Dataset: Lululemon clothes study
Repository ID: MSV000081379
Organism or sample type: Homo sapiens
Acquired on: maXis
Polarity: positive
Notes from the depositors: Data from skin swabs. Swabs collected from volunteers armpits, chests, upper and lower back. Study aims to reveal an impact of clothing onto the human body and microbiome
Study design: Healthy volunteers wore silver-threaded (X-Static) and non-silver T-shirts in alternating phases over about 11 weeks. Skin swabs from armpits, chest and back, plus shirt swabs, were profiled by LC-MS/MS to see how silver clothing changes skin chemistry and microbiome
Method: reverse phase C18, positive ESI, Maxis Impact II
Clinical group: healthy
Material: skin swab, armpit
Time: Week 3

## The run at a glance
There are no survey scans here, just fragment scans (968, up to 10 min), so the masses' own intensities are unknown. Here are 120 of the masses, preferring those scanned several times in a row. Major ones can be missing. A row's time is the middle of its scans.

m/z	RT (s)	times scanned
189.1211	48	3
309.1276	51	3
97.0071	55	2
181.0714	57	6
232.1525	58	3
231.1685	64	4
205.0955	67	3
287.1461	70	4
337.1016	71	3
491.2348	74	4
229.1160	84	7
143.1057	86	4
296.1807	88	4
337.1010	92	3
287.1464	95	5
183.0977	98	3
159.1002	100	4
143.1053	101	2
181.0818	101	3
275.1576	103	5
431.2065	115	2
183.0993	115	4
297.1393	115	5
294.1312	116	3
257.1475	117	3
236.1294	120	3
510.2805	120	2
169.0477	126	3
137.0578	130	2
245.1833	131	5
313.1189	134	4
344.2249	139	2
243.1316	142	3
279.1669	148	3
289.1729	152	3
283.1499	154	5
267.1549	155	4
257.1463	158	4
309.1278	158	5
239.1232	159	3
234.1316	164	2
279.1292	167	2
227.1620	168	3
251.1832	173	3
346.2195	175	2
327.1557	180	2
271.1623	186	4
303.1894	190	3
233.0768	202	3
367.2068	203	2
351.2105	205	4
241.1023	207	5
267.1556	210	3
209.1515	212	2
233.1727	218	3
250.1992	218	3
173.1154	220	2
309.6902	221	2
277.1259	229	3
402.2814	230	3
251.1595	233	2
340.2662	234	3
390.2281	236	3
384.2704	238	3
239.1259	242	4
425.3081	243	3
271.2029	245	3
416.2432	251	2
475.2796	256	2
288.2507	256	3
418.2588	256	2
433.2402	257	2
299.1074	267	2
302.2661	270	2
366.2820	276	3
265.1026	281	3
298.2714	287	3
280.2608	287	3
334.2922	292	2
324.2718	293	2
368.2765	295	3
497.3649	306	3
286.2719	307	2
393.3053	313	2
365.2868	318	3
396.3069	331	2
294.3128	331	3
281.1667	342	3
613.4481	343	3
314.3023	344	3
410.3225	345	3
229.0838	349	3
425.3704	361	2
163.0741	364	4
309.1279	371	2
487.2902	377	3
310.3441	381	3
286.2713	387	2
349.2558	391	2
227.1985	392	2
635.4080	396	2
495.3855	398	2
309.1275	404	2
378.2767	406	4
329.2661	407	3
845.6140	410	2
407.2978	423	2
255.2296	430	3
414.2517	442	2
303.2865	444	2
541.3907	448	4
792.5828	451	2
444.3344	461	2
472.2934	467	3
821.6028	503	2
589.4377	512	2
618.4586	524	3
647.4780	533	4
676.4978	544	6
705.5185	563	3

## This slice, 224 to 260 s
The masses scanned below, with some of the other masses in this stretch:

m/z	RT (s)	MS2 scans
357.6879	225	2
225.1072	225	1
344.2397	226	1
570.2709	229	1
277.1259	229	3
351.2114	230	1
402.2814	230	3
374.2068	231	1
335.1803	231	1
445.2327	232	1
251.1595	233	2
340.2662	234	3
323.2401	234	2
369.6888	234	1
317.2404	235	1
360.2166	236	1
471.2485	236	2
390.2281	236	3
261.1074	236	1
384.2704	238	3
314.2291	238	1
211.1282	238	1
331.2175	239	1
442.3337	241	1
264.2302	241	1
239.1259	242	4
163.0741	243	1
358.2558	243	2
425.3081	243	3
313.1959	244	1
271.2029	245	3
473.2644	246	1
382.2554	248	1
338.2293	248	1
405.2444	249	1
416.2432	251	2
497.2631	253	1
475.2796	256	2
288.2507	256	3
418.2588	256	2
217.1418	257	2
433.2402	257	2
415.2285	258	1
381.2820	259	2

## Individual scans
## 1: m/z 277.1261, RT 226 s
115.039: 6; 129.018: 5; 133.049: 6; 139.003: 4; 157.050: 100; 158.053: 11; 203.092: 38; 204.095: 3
Putatively Triethyl citrate (C12H20O7, [M+H]+): CCOC(=O)CC(O)(CC(=O)OCC)C(=O)OCC.
Peaks:
115.039 C5H7O3+
129.018 C5H5O4+
133.049 C5H9O4+
157.050 C7H9O4+
203.092 C9H15O5+

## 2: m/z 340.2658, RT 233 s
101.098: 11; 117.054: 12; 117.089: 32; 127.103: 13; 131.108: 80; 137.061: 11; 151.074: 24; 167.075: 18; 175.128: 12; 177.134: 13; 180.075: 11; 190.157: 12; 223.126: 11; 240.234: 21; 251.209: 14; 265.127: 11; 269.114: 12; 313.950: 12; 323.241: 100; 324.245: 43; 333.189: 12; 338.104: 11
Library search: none. Formula: undetermined. Precursor loses NH3 to 323.241. By mass alone: 131.108 C7H15O2+, 117.054 C5H9O3+.

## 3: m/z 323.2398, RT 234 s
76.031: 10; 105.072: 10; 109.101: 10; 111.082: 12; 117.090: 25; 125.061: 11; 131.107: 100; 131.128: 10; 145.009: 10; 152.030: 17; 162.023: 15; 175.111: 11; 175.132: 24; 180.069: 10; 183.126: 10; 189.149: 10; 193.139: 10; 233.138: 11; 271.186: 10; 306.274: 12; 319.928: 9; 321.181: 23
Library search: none. Tentative formulas, best first: C16H35O6+, score 0.11. By mass alone: 131.128 C5H15N4+.

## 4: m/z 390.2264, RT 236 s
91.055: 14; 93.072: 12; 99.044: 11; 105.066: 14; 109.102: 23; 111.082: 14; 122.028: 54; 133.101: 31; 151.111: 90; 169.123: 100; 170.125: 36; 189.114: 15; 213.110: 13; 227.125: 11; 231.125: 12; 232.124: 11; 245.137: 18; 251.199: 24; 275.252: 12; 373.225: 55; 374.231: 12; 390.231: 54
Best ion formula, uncertain: C19H36NO5S+. This scan alone may not settle the call.
Peaks:
91.055 C7H7+
99.044 C5H7O2+
109.102 C8H13+
111.082 C7H11O+
122.028 C3H8NO2S+
133.101 C10H13+
151.111 C10H15O+
169.123 C10H17O2+
189.114 C9H17O4+
213.110 C11H17O4+
231.125 C11H19O5+
251.199 C16H27O2+
390.231 C19H36NO5S+ (precursor)

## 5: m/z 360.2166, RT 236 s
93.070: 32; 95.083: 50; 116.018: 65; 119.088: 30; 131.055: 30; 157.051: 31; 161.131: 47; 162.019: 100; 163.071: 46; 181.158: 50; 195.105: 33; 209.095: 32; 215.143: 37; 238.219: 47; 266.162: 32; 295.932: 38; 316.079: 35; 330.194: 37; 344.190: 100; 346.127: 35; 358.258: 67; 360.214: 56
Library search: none. Formula: undetermined.

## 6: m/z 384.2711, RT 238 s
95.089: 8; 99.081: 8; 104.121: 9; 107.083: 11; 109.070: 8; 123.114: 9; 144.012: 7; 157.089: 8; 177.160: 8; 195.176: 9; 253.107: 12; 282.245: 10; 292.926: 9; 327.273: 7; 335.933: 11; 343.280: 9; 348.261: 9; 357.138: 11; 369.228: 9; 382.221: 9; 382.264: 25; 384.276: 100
Best ion formula, uncertain: C21H38NO5+. This scan alone may not settle the call.

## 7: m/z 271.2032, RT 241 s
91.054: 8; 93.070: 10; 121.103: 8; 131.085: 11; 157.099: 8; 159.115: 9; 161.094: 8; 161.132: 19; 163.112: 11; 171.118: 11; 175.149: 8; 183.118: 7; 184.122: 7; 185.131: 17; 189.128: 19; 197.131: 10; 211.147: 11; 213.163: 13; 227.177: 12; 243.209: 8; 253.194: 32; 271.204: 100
Best ion formula, uncertain: C19H27O+.
Peaks:
91.054 C7H7+
93.070 C7H9+
131.085 C10H11+
161.094 C11H13O+
161.132 C12H17+
163.112 C11H15O+
171.118 C13H15+
175.149 C13H19+
183.118 C14H15+
185.131 C14H17+
189.128 C13H17O+
197.131 C15H17+
211.147 C16H19+
213.163 C16H21+
227.177 C17H23+
243.209 C18H27+
253.194 C19H25+
271.204 C19H27O+ (precursor)

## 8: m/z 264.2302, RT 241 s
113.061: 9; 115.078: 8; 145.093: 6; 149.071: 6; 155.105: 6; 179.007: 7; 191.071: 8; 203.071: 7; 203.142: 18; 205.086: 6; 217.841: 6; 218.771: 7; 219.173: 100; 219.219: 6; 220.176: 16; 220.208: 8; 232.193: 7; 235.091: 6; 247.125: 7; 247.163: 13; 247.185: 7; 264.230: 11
Best ion formula, uncertain: C17H30NO+.
Peaks:
219.173 C15H23O+
220.208 C15H26N+
264.230 C17H30NO+ (precursor)

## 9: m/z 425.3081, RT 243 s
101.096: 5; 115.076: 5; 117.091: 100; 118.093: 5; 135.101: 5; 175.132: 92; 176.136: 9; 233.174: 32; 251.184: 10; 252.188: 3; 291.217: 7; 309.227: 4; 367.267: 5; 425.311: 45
[M+H]+ of C21H44O8; best candidate, uncertain: PPG (7), CC(O)COC(C)COC(C)COC(C)COC(C)COC(C)COC(C)CO.
Peaks:
101.096 C6H13O+
115.076 C6H11O2+
117.091 C6H13O2+
135.101 C6H15O3+
175.132 C9H19O3+
233.174 C12H25O4+
251.184 C12H27O5+
291.217 C15H31O5+
309.227 C15H33O6+
367.267 C18H39O7+
425.311 C21H45O8+ (precursor)
Possible structures for C21H44O8 [M+H]+ (probability):
PPG (7), CC(O)COC(C)COC(C)COC(C)COC(C)COC(C)COC(C)CO 0.66
CC(O)COCC(C)OCC(C)OCC(C)OCC(C)OCC(C)OCC(C)O 0.07
OCCCOCCCOCCCOCCCOCCCOCCCOCCCO 0.06
not listed 0.21

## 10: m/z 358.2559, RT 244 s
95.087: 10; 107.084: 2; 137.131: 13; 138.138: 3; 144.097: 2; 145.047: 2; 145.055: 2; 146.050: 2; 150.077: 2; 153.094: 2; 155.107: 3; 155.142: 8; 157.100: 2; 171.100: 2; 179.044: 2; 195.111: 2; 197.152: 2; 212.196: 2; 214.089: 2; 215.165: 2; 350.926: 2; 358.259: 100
Best ion formula, uncertain: C19H36NO5+. This scan alone may not settle the call.
Peaks:
95.087 C7H11+
107.084 C8H11+
137.131 C10H17+
150.077 C5H12NO4+
155.107 C9H15O2+
155.142 C10H19O+
157.100 C12H13+
171.100 C9H15O3+
197.152 C12H21O2+
215.165 C12H23O3+
358.259 C19H36NO5+ (precursor)

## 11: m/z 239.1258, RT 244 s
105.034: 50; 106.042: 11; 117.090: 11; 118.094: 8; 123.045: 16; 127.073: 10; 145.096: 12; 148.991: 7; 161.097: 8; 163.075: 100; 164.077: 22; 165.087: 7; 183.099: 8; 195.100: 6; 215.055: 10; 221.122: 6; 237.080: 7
Likely formula C13H18O4 ([M+H]+, ion C13H19O4+). Class: Benzene and substituted derivatives.
Peaks:
105.034 C7H5O+
117.090 C6H13O2+
123.045 C7H7O2+
161.097 C11H13O+
163.075 C10H11O2+
195.100 C11H15O3+

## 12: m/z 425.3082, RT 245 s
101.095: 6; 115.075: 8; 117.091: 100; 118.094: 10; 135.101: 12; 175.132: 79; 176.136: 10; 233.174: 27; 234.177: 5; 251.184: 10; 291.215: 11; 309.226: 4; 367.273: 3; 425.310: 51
[M+H]+ of C21H44O8; best candidate, uncertain: PPG (7), CC(O)COC(C)COC(C)COC(C)COC(C)COC(C)COC(C)CO. Class: Organooxygen compounds.
Peaks:
101.095 C6H13O+
115.075 C6H11O2+
117.091 C6H13O2+
135.101 C6H15O3+
175.132 C9H19O3+
233.174 C12H25O4+
251.184 C12H27O5+
291.215 C15H31O5+
425.310 C21H45O8+ (precursor)
Possible structures for C21H44O8 [M+H]+ (probability):
PPG (7), CC(O)COC(C)COC(C)COC(C)COC(C)COC(C)COC(C)CO 0.65
CC(O)COCC(C)OCC(C)OCC(C)OCC(C)OCC(C)OCC(C)O 0.07
OCCCOCCCOCCCOCCCOCCCOCCCOCCCO 0.06
not listed 0.22

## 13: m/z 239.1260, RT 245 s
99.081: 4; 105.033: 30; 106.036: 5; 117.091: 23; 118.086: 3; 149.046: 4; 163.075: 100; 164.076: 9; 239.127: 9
Likely formula C13H18O4 ([M+H]+, ion C13H19O4+). Class: Benzene and substituted derivatives.
Peaks:
99.081 C6H11O+
105.033 C7H5O+
117.091 C6H13O2+
163.075 C10H11O2+
239.127 C13H19O4+ (precursor)

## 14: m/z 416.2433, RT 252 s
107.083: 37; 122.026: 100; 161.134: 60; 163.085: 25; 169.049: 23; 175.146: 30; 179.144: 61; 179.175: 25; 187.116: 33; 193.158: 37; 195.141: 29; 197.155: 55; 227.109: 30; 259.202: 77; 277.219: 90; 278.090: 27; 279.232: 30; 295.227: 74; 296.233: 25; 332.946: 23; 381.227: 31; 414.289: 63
Likely formula C21H37NO5S ([M+H]+, ion C21H38NO5S+). This scan alone may not settle the call.
Peaks:
122.026 C3H8NO2S+
161.134 C12H17+
169.049 C8H9O4+
175.146 C13H19+
179.144 C12H19O+
187.116 C10H19OS+
193.158 C13H21O+
197.155 C12H21O2+
279.232 C18H31O2+
295.227 C18H31O3+

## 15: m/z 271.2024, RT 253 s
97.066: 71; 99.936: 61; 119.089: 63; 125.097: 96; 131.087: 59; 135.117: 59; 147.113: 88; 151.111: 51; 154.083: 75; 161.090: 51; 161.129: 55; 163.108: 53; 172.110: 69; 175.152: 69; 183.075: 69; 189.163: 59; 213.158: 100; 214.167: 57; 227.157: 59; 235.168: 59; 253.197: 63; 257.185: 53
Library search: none. Tentative formulas, best first: C14H27N2O3+, score 0.17.

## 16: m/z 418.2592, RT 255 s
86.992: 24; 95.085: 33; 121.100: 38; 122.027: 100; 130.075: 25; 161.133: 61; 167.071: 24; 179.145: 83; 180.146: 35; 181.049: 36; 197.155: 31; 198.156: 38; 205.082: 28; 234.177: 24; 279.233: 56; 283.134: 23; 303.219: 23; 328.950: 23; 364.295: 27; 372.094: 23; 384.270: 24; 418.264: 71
Best ion formula, uncertain: C21H40NO5S+. This scan alone may not settle the call.
Peaks:
95.085 C7H11+
121.100 C9H13+
122.027 C3H8NO2S+
161.133 C12H17+
167.071 C9H11O3+
179.145 C12H19O+
181.049 C9H9O4+
197.155 C12H21O2+
279.233 C18H31O2+
303.219 C16H31O5+
418.264 C21H40NO5S+ (precursor)

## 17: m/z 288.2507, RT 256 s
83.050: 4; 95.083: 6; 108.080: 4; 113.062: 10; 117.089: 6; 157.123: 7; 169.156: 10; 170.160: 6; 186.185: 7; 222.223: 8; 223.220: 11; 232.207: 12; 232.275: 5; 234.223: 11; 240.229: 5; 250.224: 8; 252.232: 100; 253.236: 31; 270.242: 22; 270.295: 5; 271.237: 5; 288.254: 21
Best ion formula, uncertain: C16H34NO3+.
Peaks:
83.050 C5H7O+
108.080 C7H10N+
117.089 C6H13O2+
157.123 C9H17O2+
186.185 C11H24NO+
222.223 C15H28N+
234.223 C16H28N+
240.229 C15H30NO+
252.232 C16H30NO+
270.242 C16H32NO2+
288.254 C16H34NO3+ (precursor)

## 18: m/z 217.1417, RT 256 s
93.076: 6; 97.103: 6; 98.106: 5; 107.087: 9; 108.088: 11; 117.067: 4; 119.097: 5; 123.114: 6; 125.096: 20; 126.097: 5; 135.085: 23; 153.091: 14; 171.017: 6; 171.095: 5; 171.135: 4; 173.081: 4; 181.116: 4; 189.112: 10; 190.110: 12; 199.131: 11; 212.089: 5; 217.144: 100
Best ion formula, uncertain: C11H21O4+.

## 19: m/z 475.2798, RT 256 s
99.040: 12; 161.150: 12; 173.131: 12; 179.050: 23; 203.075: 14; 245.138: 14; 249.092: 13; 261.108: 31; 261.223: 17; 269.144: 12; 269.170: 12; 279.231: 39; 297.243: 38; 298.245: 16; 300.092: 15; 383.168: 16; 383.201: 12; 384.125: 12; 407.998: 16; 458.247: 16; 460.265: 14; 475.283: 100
Best ion formula, uncertain: C23H43N2O6S+. This scan alone may not settle the call.
Peaks:
203.075 C9H15O3S+
297.243 C18H33O3+
475.283 C23H43N2O6S+ (precursor)

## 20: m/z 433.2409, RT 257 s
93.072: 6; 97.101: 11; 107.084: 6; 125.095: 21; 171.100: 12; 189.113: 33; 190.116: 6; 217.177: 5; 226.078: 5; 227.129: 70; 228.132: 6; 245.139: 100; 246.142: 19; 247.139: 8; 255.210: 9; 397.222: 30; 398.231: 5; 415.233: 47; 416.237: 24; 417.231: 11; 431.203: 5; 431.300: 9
Best ion formula, uncertain: C21H37O9+.
Peaks:
93.072 C7H9+
97.101 C7H13+
107.084 C8H11+
125.095 C8H13O+
171.100 C9H15O3+
189.113 C9H17O4+
217.177 C12H25O3+
227.129 C12H19O4+
245.139 C12H21O5+
255.210 C19H27+
397.222 C21H33O7+
415.233 C21H35O8+

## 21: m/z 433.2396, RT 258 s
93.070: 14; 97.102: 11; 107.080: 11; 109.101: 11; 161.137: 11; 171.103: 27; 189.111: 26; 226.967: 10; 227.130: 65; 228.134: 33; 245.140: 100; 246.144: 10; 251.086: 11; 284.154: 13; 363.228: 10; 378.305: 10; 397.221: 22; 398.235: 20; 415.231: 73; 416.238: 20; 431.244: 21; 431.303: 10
Best ion formula, uncertain: C21H37O9+.
Peaks:
93.070 C7H9+
97.102 C7H13+
109.101 C8H13+
171.103 C9H15O3+
189.111 C9H17O4+
227.130 C12H19O4+
245.140 C12H21O5+
397.221 C21H33O7+
415.231 C21H35O8+

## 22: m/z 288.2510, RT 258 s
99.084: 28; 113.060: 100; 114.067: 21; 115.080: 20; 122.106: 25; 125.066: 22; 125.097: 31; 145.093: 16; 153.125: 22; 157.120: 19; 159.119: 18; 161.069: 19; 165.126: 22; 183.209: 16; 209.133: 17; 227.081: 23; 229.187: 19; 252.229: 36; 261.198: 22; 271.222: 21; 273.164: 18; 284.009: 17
Best ion formula, uncertain: C16H34NO3+. This scan alone may not settle the call. Much of the strong signal is not assigned to this ion.

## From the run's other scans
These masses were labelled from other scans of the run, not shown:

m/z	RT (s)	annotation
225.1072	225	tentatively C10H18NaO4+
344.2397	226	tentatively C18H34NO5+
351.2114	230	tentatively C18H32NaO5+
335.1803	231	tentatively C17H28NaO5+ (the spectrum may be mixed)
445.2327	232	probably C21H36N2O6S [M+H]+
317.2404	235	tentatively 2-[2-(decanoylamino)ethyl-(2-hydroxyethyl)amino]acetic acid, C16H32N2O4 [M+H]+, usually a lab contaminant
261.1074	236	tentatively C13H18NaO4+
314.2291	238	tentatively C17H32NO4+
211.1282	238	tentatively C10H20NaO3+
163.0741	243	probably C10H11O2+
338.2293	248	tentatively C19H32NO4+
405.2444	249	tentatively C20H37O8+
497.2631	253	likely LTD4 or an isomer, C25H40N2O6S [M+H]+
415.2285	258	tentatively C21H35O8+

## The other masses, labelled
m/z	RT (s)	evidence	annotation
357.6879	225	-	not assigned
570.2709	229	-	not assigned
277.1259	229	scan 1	putatively Triethyl citrate, C12H20O7 [M+H]+, usually a lab contaminant
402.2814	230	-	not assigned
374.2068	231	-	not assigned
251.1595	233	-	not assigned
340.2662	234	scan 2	not assigned
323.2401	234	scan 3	not assigned
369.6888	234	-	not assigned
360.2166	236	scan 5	not assigned
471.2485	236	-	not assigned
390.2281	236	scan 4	tentatively C19H36NO5S+
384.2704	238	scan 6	tentatively C21H38NO5+
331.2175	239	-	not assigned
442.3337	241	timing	probably [M+NH4]+ of the molecule that gives 425.3081 (tentatively PPG (7)), usually a lab contaminant
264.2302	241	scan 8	tentatively C17H30NO+
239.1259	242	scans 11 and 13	probably C13H18O4 [M+H]+
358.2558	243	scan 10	tentatively C19H36NO5+
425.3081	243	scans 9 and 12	tentatively PPG (7), C21H44O8 [M+H]+, usually a lab contaminant
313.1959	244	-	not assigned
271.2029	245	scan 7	tentatively C19H27O+
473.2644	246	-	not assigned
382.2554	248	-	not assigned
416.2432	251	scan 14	probably C21H37NO5S [M+H]+
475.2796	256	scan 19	tentatively C23H43N2O6S+
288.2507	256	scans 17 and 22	tentatively C16H34NO3+
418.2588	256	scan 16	tentatively C21H40NO5S+
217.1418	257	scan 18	tentatively C11H21O4+
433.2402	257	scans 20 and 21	tentatively C21H37O9+
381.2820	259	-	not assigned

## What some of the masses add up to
- At 243 s, 2 masses probably come from one molecule, tentatively PPG (7) (C21H44O8), usually a lab contaminant: 425.3081 [M+H]+ and 442.3337 [M+NH4]+.